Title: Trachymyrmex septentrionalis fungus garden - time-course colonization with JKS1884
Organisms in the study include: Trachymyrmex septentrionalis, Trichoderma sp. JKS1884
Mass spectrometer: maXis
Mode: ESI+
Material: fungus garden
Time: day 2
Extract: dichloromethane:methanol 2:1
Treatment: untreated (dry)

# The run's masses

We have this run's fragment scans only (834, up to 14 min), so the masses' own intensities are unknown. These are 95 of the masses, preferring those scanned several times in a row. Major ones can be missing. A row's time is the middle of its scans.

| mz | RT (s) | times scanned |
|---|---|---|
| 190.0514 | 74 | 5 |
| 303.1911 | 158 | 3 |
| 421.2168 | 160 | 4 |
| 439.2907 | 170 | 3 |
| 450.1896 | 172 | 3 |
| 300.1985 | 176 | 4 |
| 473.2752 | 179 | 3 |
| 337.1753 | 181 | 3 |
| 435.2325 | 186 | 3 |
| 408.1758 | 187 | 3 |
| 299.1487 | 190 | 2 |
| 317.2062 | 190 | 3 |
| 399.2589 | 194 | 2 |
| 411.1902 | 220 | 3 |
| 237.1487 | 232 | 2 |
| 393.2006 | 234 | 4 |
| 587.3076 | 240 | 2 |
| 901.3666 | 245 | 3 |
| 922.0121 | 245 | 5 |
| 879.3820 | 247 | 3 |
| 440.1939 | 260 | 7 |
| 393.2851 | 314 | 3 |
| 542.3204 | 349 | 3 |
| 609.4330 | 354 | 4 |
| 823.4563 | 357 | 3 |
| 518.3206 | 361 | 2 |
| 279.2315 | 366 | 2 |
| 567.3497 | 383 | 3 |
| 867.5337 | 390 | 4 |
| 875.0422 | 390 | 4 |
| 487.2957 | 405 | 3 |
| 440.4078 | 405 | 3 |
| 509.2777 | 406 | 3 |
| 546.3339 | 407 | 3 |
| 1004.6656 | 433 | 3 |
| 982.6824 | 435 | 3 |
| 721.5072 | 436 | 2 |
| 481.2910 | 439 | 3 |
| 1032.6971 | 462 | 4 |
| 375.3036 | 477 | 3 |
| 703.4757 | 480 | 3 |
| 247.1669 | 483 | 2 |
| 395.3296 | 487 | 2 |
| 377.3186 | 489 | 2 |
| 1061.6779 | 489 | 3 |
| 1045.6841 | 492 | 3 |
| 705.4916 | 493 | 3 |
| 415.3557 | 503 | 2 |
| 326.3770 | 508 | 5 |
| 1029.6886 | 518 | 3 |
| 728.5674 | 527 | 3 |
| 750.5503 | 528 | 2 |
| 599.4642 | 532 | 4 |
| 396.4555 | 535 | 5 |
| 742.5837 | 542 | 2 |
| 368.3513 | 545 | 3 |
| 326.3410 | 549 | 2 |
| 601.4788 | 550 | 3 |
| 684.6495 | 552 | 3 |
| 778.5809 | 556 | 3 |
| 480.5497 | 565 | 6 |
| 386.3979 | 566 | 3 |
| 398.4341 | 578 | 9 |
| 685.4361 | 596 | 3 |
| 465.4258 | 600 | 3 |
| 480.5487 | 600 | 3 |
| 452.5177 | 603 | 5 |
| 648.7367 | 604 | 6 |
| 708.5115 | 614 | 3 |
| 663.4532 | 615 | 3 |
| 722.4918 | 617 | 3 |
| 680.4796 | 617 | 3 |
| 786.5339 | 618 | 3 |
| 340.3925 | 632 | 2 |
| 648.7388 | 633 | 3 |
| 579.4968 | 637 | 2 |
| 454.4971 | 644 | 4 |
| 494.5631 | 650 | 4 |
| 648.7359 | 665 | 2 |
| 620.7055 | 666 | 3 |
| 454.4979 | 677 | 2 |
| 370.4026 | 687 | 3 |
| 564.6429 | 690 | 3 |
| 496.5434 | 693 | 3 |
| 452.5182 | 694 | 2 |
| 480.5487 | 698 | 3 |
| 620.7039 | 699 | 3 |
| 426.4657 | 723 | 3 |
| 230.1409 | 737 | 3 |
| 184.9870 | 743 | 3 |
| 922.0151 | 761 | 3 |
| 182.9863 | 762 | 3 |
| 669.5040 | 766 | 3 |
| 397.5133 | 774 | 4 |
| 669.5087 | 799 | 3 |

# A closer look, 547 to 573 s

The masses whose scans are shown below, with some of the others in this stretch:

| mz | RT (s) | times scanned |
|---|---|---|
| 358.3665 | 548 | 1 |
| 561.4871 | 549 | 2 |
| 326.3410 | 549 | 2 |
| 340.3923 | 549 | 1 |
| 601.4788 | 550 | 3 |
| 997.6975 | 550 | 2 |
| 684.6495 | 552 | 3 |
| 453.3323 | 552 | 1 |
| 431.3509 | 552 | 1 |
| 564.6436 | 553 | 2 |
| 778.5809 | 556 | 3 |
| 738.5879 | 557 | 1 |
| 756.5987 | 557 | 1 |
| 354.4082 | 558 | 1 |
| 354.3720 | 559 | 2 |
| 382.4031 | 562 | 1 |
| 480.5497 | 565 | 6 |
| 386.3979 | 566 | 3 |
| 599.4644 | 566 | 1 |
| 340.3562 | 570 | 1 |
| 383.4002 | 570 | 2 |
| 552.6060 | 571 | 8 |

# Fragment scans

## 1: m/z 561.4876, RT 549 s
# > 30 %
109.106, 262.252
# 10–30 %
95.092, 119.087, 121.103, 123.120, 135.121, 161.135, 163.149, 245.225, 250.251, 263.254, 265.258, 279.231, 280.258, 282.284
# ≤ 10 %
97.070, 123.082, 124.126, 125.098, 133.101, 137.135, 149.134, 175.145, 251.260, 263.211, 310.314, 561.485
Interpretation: Best ion formula, uncertain: C36H65O4+. The call may need more than this one scan. Much of the strong signal is not assigned to this ion.

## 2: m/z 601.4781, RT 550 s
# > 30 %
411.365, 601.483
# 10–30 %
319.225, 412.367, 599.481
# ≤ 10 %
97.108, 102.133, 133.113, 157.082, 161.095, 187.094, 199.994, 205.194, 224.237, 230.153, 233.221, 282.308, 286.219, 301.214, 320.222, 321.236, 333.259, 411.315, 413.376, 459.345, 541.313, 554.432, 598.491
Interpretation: Best ion formula, uncertain: C36H66NaO5+. This scan alone may not settle the call.

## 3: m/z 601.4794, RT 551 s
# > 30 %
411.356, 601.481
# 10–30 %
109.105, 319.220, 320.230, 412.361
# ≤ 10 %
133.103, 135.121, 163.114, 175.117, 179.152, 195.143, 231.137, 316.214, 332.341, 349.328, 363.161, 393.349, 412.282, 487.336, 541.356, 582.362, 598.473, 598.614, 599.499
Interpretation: Best ion formula, uncertain: C36H66NaO5+. This scan alone may not settle the call.

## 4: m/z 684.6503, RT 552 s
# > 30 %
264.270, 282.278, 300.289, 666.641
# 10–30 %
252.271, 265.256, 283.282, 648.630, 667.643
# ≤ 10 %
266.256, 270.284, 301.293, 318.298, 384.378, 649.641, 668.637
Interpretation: Ion formula C42H86NO5+; adduct and structure open.
Assigned peaks: 666.641 C42H84NO4+ (H2O lost); 648.630 C42H82NO3+ (2 H2O lost); 300.289 C18H38NO2+; 265.256 C18H33O+; 264.270 C18H34N+; 252.271 C17H34N+

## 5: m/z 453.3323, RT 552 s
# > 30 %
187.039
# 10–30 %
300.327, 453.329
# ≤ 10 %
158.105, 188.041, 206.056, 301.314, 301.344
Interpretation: Best ion formula, uncertain: C28H46NaO3+. This ion alone may not settle the call.

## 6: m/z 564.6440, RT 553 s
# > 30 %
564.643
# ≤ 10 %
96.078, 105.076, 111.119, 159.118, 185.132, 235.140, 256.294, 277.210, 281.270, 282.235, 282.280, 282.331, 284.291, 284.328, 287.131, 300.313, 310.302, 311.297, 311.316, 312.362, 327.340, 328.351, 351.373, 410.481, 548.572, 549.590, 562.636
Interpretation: Best ion formula, uncertain: C39H82N+.

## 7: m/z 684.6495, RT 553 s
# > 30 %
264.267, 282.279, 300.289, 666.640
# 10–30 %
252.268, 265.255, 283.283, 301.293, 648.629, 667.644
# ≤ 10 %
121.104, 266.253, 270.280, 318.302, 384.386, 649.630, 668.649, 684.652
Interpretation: A weak lead: Cer 42:0;O4, C42H85NO5, [M+H]+.
Assigned peaks: 684.652 C42H86NO5+ (precursor); 666.640 C42H84NO4+ (H2O lost); 648.629 C42H82NO3+ (2 H2O lost); 384.386 C24H50NO2+; 318.302 C18H40NO3+; 282.279 C18H36NO+; 270.280 C17H36NO+; 265.255 C18H33O+; 252.268 C17H34N+

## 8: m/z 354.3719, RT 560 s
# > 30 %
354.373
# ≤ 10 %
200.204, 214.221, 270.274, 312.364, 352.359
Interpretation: Ion C23H48NO+, likely [M+H]+ of C23H47NO; structure open.

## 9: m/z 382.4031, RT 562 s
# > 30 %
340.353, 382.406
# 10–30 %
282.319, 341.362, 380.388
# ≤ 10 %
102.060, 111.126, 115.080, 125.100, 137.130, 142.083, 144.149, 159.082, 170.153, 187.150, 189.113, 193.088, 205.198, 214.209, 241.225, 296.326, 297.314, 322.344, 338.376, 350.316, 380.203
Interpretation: Best ion formula, uncertain: C25H52NO+. This scan alone may not settle the call.

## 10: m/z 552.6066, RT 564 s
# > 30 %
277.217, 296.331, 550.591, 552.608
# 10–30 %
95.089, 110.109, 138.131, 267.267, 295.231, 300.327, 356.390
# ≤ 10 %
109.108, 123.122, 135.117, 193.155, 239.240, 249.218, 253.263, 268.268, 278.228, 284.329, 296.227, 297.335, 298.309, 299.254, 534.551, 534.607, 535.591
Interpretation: Best ion formula, uncertain: C37H78NO+.

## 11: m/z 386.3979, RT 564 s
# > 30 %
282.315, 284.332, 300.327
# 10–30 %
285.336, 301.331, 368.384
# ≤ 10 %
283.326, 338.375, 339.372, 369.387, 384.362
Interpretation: Ion C24H52NO2+, likely [M+H]+ of C24H51NO2; structure open.
Assigned peaks: 300.327 C19H42NO+ (C5H10O lost); 284.332 C19H42N+; 282.315 C19H40N+

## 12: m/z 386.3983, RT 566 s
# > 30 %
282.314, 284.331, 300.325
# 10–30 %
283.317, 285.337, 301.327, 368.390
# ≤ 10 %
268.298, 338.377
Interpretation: Best ion formula, uncertain: C24H52NO2+. This ion alone may not settle the call.

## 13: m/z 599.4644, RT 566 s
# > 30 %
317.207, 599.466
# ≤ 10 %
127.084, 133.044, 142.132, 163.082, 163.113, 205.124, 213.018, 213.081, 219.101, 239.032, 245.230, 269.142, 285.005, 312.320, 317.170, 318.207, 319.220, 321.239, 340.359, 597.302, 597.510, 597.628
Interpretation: Best ion formula, uncertain: C38H63O5+. This scan alone may not settle the call.

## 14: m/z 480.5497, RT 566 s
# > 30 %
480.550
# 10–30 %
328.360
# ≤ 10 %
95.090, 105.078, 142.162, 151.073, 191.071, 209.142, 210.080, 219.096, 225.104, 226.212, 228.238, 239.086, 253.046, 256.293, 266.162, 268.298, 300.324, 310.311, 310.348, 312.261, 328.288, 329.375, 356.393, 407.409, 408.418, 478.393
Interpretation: Best ion formula, uncertain: C33H70N+.

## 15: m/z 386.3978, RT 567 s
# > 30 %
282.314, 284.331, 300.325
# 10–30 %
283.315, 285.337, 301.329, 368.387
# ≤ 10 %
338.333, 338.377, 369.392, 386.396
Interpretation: Best ion formula, uncertain: C24H52NO2+. This ion alone may not settle the call.

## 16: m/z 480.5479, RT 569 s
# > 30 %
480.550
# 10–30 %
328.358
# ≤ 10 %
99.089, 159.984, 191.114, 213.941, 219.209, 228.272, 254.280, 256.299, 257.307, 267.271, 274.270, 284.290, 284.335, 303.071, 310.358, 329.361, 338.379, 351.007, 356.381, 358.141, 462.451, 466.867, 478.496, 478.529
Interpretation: Best ion formula, uncertain: C33H70N+.

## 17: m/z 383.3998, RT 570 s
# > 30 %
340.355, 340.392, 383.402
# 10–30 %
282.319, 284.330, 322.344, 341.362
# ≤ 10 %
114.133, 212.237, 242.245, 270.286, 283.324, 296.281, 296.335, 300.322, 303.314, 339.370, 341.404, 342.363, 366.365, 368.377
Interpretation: Best ion formula, uncertain: C24H51N2O+. This scan alone may not settle the call.

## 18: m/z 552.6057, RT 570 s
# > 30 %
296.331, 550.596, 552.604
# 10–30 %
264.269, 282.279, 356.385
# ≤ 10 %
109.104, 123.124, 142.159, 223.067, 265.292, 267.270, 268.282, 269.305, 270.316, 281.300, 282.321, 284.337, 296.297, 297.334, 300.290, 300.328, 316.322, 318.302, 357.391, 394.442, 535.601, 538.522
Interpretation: Tentative formulas, best first: C37H78NO+, score 0.64. Top candidate: [M+H]+ of C37H77NO. If C37H78NO+: peaks explained: 394.442 C27H56N+, 300.328 C19H42NO+, 296.331 C20H42N+, 270.316 C18H40N+, 267.270 C18H35O+.

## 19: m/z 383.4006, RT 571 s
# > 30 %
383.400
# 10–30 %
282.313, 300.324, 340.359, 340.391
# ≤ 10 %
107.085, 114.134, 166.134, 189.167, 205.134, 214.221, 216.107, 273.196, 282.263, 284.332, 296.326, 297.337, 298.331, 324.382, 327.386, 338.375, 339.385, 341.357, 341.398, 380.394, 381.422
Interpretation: Best ion formula, uncertain: C24H51N2O+. This scan alone may not settle the call.

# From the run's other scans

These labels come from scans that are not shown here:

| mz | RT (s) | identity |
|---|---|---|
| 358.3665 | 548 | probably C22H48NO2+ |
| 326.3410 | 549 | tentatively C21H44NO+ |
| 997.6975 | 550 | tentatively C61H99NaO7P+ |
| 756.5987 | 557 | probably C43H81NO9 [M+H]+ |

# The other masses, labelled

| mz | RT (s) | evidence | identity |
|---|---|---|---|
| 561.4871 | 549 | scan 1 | tentatively C36H65O4+ (the spectrum may be mixed) |
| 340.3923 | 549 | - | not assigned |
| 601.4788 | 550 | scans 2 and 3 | tentatively C36H66NaO5+ |
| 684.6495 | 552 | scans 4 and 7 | tentatively Cer 42:0;O4, C42H85NO5 [M+H]+ |
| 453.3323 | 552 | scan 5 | tentatively C28H46NaO3+ |
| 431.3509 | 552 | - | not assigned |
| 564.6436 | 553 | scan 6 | tentatively C39H82N+ |
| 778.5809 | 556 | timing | probably [M+Na]+ of the molecule that gives 756.5987 (C43H81NO9) |
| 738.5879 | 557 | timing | probably [M+H-H2O]+ of the molecule that gives 756.5987 (C43H81NO9) |
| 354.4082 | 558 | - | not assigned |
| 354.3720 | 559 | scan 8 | probably C23H47NO [M+H]+ |
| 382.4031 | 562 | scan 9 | tentatively C25H52NO+ |
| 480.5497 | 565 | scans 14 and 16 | tentatively C33H70N+ |
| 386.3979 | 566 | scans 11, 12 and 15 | probably C24H51NO2 [M+H]+ |
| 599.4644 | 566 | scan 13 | tentatively C38H63O5+ |
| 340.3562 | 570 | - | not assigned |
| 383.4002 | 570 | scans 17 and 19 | tentatively C24H51N2O+ |
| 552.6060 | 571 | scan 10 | tentatively C37H78NO+ |

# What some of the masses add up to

- At 557 s, 3 masses probably come from one molecule, C43H81NO9: 756.5987 [M+H]+, 778.5809 [M+Na]+ and 738.5879 [M+H-H2O]+.